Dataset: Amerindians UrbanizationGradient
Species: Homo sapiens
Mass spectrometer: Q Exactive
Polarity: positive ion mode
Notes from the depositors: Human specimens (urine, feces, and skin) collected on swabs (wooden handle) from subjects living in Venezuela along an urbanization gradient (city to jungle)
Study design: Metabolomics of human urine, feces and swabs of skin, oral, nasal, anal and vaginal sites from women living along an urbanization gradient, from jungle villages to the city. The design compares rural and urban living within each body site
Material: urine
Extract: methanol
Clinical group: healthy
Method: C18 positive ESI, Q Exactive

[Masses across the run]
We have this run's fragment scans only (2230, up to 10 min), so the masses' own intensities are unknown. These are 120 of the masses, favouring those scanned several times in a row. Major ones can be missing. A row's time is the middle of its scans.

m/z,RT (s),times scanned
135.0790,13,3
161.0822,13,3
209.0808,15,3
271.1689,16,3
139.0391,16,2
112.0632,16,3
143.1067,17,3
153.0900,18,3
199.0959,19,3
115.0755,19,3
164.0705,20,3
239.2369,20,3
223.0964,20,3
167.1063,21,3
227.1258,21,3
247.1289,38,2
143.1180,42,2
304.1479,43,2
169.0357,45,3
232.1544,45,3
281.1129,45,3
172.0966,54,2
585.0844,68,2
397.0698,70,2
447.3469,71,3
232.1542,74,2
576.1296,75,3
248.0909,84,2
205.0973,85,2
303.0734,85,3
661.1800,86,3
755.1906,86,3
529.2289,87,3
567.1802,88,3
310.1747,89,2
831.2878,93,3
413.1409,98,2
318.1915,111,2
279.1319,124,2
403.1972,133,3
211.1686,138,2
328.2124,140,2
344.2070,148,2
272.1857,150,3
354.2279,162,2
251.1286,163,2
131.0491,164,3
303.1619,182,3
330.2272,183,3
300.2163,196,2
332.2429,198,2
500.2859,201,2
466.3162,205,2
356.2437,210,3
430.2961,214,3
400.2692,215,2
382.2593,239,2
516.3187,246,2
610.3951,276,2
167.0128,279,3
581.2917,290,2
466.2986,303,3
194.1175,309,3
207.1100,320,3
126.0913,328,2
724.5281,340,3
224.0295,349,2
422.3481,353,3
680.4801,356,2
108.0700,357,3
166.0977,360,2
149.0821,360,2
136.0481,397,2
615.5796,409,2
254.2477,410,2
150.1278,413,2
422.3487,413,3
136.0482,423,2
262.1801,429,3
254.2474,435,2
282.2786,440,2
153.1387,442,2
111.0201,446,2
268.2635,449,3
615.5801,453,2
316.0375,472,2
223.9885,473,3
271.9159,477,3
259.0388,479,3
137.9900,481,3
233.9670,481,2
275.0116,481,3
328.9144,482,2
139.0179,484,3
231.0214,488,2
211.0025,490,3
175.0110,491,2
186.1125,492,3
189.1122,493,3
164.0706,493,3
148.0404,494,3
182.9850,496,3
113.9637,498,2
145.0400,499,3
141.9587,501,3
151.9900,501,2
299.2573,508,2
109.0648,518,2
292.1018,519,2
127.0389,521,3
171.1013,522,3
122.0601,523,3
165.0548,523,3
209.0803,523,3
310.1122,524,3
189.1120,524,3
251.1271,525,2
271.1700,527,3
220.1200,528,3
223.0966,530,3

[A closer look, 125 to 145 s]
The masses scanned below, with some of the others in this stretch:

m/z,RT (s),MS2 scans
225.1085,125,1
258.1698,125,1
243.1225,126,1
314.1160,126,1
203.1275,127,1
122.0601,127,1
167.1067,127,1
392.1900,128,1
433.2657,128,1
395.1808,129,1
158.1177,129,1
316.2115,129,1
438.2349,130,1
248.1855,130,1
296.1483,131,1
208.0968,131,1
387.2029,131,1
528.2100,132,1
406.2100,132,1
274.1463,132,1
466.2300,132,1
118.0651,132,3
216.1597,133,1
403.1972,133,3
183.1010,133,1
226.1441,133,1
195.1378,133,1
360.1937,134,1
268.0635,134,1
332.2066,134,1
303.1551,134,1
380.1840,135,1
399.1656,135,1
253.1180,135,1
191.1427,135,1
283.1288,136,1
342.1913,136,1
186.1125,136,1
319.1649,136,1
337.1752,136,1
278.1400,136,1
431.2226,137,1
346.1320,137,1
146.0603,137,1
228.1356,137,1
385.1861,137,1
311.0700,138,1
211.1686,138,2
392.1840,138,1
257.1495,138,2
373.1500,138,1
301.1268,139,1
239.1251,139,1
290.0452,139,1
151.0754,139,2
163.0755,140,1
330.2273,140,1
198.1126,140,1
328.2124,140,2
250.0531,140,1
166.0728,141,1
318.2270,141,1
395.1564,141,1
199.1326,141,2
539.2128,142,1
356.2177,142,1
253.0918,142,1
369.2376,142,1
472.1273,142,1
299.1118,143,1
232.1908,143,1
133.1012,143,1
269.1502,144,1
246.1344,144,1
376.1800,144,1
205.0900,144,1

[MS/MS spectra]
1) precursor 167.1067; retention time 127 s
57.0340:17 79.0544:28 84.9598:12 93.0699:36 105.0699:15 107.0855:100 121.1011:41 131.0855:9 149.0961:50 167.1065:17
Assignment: The ion is C10H15O2+. Confidence 1.00.

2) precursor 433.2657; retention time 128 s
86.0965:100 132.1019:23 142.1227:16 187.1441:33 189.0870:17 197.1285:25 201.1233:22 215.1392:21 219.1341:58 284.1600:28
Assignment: Likely formula C19H36N4O7 ([M+H]+, ion C19H37N4O7+). Confidence 0.99.

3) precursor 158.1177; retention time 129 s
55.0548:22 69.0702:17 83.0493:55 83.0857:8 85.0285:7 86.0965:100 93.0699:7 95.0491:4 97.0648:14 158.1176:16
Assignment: The ion is C8H16NO2+. Confidence 0.99.
Structure candidates for C8H15NO2 [M+H]+, most likely first: 4-amino-5-methylheptane-2,3-dione, CCC(C)C(N)C(=O)C(C)=O, p=0.10; something else, p=0.90

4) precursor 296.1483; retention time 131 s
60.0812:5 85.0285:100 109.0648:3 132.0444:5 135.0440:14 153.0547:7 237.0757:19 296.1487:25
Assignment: The ion is C15H22NO5+. Confidence 0.98.

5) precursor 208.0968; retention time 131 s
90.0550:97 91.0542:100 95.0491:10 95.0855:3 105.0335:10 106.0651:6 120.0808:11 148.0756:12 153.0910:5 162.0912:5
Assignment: Likely formula C11H13NO3 ([M+H]+, ion C11H14NO3+). Confidence 0.97.
Structure candidates for C11H13NO3 [M+H]+, most likely first: phenylacetylalanine, CC(NC(=O)Cc1ccccc1)C(=O)O, p=0.20; something else, p=0.80

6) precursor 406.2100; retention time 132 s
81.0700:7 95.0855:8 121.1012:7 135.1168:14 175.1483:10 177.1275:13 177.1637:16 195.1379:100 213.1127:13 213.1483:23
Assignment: Small ions: 135.1168 C10H15+, 121.1012 C9H13+, 95.0855 C7H11+, 81.0700 C6H9+.

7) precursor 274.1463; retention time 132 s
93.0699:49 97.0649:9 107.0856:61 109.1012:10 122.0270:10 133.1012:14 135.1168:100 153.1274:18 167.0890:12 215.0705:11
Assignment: The ion is C13H24NO3S+. Confidence 0.99.

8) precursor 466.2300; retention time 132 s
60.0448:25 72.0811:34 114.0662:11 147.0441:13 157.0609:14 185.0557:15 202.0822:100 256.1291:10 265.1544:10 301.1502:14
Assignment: Likely formula C21H31N5O7 ([M+H]+, ion C21H32N5O7+). Confidence 0.95. Class: Polypeptides.
Structure candidates for C21H31N5O7 [M+H]+, most likely first: CC(C)C(NC(=O)C(CC(N)=O)NC(=O)C(N)CO)C(=O)NC(Cc1ccccc1)C(=O)O (in silico), p=0.22; something else, p=0.78

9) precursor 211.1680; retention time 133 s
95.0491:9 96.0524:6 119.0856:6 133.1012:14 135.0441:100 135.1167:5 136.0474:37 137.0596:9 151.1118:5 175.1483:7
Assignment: Ion formula probably C13H23O2+. This spectrum alone may not be enough to confirm it. Some main peaks are unassigned, so the spectrum may be mixed.

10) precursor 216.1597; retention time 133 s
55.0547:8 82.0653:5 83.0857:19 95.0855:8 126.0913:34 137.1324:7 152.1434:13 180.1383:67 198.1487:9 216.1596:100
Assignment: The ion is C11H22NO3+. Confidence 1.00.

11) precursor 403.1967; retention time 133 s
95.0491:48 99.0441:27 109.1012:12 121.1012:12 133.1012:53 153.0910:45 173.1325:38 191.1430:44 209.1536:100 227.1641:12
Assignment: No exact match. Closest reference: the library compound, CC(=O)CCC1=C(C)C(OC2OC(CO)C(O)C(O)C2O)C(O)CC1(C)C ([M+H]+ 389.2170), shifted by +13.9793 (+O -H2). So [M+H]+ of C19H30O9. Suggests CH2 oxidized to a carbonyl. The formula is firmer than the structure.

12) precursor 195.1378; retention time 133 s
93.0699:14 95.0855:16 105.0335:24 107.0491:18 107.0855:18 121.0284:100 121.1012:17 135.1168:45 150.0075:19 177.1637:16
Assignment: Neutral losses: C2H4O2 to 135.1168. Likely formula C12H18O2 ([M+H]+, ion C12H19O2+). Confidence 0.71.

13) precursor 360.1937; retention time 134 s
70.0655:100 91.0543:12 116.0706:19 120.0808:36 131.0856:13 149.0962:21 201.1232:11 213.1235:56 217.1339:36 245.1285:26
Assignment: [M+H]+ of C19H25N3O4; probably Phe-Pro-Pro, NC(Cc1ccccc1)C(=O)N1CCCC1C(=O)N1CCCC1C(=O)O or a near isomer. Confidence 0.74.

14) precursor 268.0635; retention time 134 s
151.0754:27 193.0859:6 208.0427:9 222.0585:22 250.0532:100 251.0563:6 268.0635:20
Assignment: Likely formula C12H13NO4S ([M+H]+, ion C12H14NO4S+). Confidence 0.90.

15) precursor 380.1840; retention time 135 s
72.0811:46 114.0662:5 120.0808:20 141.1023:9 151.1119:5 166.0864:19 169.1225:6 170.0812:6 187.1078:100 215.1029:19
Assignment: [M+H]+ of C18H25N3O6; a weak lead is Asp-Val-Phe, CC(C)C(NC(=O)C(N)CC(=O)O)C(=O)NC(Cc1ccccc1)C(=O)O or something close to it. Confidence 0.52.
Structure candidates for C18H25N3O6 [M+H]+, most likely first: Asp-Val-Phe, CC(C)C(NC(=O)C(N)CC(=O)O)C(=O)NC(Cc1ccccc1)C(=O)O, p=0.29; something else, p=0.71

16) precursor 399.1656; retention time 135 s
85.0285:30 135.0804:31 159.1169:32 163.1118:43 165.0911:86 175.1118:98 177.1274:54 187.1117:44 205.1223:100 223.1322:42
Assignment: Ion formula probably C19H27O9+. Confidence 0.52.

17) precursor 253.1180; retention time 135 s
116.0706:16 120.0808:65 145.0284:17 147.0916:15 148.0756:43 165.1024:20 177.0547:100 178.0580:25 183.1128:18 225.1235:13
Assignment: Neutral losses: CO to 225.1235. Likely formula C12H16N2O4 ([M+H]+, ion C12H17N2O4+). Confidence 0.72.

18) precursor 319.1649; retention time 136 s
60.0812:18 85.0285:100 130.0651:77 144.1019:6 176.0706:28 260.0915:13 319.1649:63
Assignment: Neutral losses: C3H9N to 260.0915. Likely C[N+](C)(C)CC(CC(=O)[O-])OC(=O)Cc1c[nH]c2ccccc12 (C17H22N2O4, [M+H]+). Confidence 0.72.
Structure candidates for C17H22N2O4 [M+H]+, most likely first: C[N+](C)(C)CC(CC(=O)[O-])OC(=O)Cc1c[nH]c2ccccc12, p=0.72; something else, p=0.28

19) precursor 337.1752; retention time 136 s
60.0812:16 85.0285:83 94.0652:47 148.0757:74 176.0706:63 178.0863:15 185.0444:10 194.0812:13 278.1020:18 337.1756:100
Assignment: Neutral losses: C3H9N to 278.1020. Likely formula C17H24N2O5 ([M+H]+, ion C17H25N2O5+). Confidence 0.90.
Structure candidates for C17H24N2O5 [M+H]+, most likely first: C[N+](C)(C)CC(CC(=O)[O-])OC(=O)CCC(=O)Nc1ccccc1 (in silico), p=0.22; something else, p=0.78

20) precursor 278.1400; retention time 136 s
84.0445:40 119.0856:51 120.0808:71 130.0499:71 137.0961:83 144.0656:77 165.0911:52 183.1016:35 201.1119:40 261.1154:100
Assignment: Ion formula probably C12H24NO4S+. Confidence 0.74.

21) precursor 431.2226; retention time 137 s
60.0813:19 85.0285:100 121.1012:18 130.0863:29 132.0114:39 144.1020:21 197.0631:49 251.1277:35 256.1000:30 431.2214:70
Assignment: Small ions: 144.1020 C7H14NO2+, 130.0863 C6H12NO2+, 121.1012 C9H13+, 85.0285 C4H5O2+, 60.0813 C3H10N+.

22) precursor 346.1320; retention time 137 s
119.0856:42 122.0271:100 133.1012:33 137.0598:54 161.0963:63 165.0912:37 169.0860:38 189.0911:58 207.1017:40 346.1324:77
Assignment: Likely formula C15H23NO6S ([M+H]+, ion C15H24NO6S+). Confidence 0.71.

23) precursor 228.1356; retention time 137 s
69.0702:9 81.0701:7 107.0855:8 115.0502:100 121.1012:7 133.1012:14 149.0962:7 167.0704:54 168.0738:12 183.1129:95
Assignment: Small ions: 133.1012 C10H13+, 115.0502 C4H7N2O2+, 107.0855 C8H11+, 81.0701 C6H9+, 69.0702 C5H9+.

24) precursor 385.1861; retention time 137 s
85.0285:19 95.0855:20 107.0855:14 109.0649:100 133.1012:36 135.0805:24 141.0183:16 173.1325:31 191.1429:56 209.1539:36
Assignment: Appears at about the same time as scan 11, and together they fit one molecule, C19H30O9, as [M+H]+ there and [M+H-H2O]+ here. That would make the ion C19H29O8+.
Structure candidates for C19H28O8 [M+H]+, most likely first: CC(=O)C=CC1=C(C)CC(OC2OC(C(=O)O)C(O)C(O)C2O)CC1(C)C (in silico), p=0.06; CC1=CC(=O)CC(C)(C)C1C=CC(C)OC1OC(C(=O)O)C(O)C(O)C1O (in silico), p=0.04; something else, p=0.90

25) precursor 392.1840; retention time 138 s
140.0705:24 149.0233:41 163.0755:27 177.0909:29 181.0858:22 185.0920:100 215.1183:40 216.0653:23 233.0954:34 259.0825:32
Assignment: Formula candidates: C16H30N3O6S+ 0.11.

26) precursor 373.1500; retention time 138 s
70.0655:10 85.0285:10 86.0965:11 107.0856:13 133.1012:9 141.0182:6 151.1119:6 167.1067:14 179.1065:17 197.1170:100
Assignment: Neutral losses: C6H8O6 to 197.1170. Small ions: 133.1012 C10H13+, 107.0856 C8H11+, 86.0965 C5H12N+, 85.0285 C4H5O2+, 70.0655 C4H8N+. Formula candidates: C18H21N4O5+ 0.37.

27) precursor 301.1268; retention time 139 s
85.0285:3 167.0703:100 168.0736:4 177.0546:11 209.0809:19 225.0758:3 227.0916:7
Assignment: Ion formula probably C14H21O7+. Confidence 0.73.
Structure candidates for C14H20O7 [M+H]+, most likely first: COc1cc(CCC(=O)OCC(O)CO)cc(OC)c1O (in silico), p=0.11; something else, p=0.89

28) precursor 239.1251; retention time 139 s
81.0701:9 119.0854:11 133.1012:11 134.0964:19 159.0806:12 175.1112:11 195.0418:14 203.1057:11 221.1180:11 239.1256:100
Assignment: Small ions: 134.0964 C9H12N+, 81.0701 C6H9+.

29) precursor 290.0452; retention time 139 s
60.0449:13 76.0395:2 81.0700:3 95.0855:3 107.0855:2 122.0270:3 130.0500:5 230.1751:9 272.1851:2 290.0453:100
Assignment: [M+Na]+ of C12H13NO4S; best candidate, uncertain: Aladorian, COc1ccc2c(c1)CN(C(=O)C(=O)O)CCS2. Confidence 0.56.
Structure candidates for C12H13NO4S [M+Na]+, most likely first: Aladorian, COc1ccc2c(c1)CN(C(=O)C(=O)O)CCS2, p=0.56; something else, p=0.44

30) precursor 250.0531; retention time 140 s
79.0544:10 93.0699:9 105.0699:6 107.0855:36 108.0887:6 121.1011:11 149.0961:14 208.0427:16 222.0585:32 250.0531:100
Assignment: Neutral losses: CO to 222.0585, C2H2O to 208.0427. Ion formula probably C12H12NO3S+. Confidence 0.66.

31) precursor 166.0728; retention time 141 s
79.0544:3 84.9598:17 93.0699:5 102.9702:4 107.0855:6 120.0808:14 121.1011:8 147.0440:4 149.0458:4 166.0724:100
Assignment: Neutral losses: NH3 to 149.0458. Ion formula probably C6H8N5O+. This spectrum alone may not be enough to confirm it.

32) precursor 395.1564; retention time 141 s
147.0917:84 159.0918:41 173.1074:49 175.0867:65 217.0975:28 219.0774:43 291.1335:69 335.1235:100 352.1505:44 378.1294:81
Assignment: The ion is C17H23N4O7+. Confidence 0.93.

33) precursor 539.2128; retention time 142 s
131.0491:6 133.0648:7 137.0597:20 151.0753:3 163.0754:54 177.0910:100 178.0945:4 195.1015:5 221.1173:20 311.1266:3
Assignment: Likely formula C26H34O12 ([M+H]+, ion C26H35O12+). Confidence 0.99.

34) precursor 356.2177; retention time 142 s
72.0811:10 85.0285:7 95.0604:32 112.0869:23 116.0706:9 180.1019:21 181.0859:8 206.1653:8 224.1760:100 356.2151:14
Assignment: Neutral losses: C5H8O4 to 224.1760. Likely formula C17H29N3O5 ([M+H]+, ion C17H30N3O5+). Confidence 0.70.

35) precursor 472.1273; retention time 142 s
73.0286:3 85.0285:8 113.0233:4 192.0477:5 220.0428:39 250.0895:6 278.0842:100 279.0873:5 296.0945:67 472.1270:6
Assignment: Neutral losses: C6H8O6 to 296.0945. Small ions: 85.0285 C4H5O2+. Formula candidates: C20H26NO10S+ 0.31.

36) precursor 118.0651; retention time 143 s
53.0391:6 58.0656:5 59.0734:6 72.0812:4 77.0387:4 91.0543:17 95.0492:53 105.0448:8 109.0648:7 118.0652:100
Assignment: Neutral losses: HCN to 91.0543. The ion is C8H8N+.

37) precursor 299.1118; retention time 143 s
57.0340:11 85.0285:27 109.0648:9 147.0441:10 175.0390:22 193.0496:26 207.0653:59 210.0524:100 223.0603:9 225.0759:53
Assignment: Likely formula C14H18O7 ([M+H]+, ion C14H19O7+). Confidence 0.85.
Structure candidates for C14H18O7 [M+H]+, most likely first: COc1cc(C=CC(=O)O)cc(OC)c1OCC(O)CO (in silico), p=0.05; COc1cc(C=CC(=O)O)cc(OC)c1OC(CO)CO (in silico), p=0.05; something else, p=0.90

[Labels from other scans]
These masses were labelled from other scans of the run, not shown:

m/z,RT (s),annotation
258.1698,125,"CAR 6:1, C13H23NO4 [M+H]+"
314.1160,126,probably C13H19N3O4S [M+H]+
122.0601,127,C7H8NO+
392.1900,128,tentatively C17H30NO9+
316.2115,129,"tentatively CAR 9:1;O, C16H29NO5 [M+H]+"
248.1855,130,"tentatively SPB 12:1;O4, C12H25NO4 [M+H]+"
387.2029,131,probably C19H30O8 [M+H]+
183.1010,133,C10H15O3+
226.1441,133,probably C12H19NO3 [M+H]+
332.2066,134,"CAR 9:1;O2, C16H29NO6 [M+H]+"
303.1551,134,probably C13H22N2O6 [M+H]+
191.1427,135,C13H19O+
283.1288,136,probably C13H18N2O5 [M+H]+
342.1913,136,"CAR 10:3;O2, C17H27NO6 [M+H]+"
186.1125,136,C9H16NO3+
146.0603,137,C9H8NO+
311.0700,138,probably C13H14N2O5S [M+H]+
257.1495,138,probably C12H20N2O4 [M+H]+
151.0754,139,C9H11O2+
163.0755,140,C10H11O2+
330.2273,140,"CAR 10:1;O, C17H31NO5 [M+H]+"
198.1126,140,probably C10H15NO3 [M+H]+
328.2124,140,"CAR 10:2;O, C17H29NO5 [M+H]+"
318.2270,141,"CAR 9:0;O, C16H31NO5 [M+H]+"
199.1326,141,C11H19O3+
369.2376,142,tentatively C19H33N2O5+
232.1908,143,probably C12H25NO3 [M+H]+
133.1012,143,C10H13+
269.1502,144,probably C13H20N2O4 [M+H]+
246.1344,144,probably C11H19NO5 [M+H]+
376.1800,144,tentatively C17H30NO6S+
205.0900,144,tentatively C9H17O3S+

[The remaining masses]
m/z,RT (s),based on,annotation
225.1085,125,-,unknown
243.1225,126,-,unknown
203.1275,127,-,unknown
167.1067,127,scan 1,C10H15O2+
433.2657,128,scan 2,probably C19H36N4O7 [M+H]+
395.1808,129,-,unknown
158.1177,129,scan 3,C8H16NO2+
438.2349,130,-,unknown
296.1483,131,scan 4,C15H22NO5+
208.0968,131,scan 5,probably C11H13NO3 [M+H]+
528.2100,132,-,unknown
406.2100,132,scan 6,unknown
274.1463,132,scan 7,C13H24NO3S+
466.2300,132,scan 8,probably C21H31N5O7 [M+H]+
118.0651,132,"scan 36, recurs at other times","probably C8H8N+ (perhaps background, or a peak's tail)"
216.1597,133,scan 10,C11H22NO3+
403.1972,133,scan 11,probably C19H30O9 [M+H]+
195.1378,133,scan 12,probably C12H18O2 [M+H]+
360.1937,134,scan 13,"likely Phe-Pro-Pro or an isomer, C19H25N3O4 [M+H]+"
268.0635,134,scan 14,probably C12H13NO4S [M+H]+
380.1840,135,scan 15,"tentatively Asp-Val-Phe or an isomer, C18H25N3O6 [M+H]+"
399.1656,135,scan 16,tentatively C19H27O9+
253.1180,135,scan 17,probably C12H16N2O4 [M+H]+
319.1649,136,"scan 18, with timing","likely C[N+](C)(C)CC(CC(=O)[O-])OC(=O)Cc1c[nH]c2ccccc12, C17H22N2O4 [M+H]+, though it may just be [M+H-H2O]+ of the molecule that gives 337.1752 (C17H24N2O5)"
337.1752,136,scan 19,probably C17H24N2O5 [M+H]+
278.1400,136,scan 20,tentatively C12H24NO4S+
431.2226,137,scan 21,unknown
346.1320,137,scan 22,probably C15H23NO6S [M+H]+
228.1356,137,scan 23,unknown
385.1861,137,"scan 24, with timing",probably [M+H-H2O]+ of the molecule that gives 403.1972 (C19H30O9)
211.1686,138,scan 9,tentatively C13H23O2+ (the spectrum may be mixed)
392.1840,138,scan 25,unknown
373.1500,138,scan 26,unknown
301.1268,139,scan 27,tentatively C14H21O7+
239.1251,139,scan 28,unknown
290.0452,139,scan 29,"tentatively Aladorian, C12H13NO4S [M+Na]+"
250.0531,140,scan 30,tentatively C12H12NO3S+
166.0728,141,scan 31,tentatively C6H8N5O+
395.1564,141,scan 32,C17H23N4O7+
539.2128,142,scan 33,probably C26H34O12 [M+H]+
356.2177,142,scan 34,probably C17H29N3O5 [M+H]+
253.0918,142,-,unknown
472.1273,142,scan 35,unknown
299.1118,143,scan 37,probably C14H18O7 [M+H]+

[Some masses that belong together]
- At 133 s, 2 masses probably come from one molecule, C19H30O9: 403.1972 [M+H]+ and 385.1861 [M+H-H2O]+.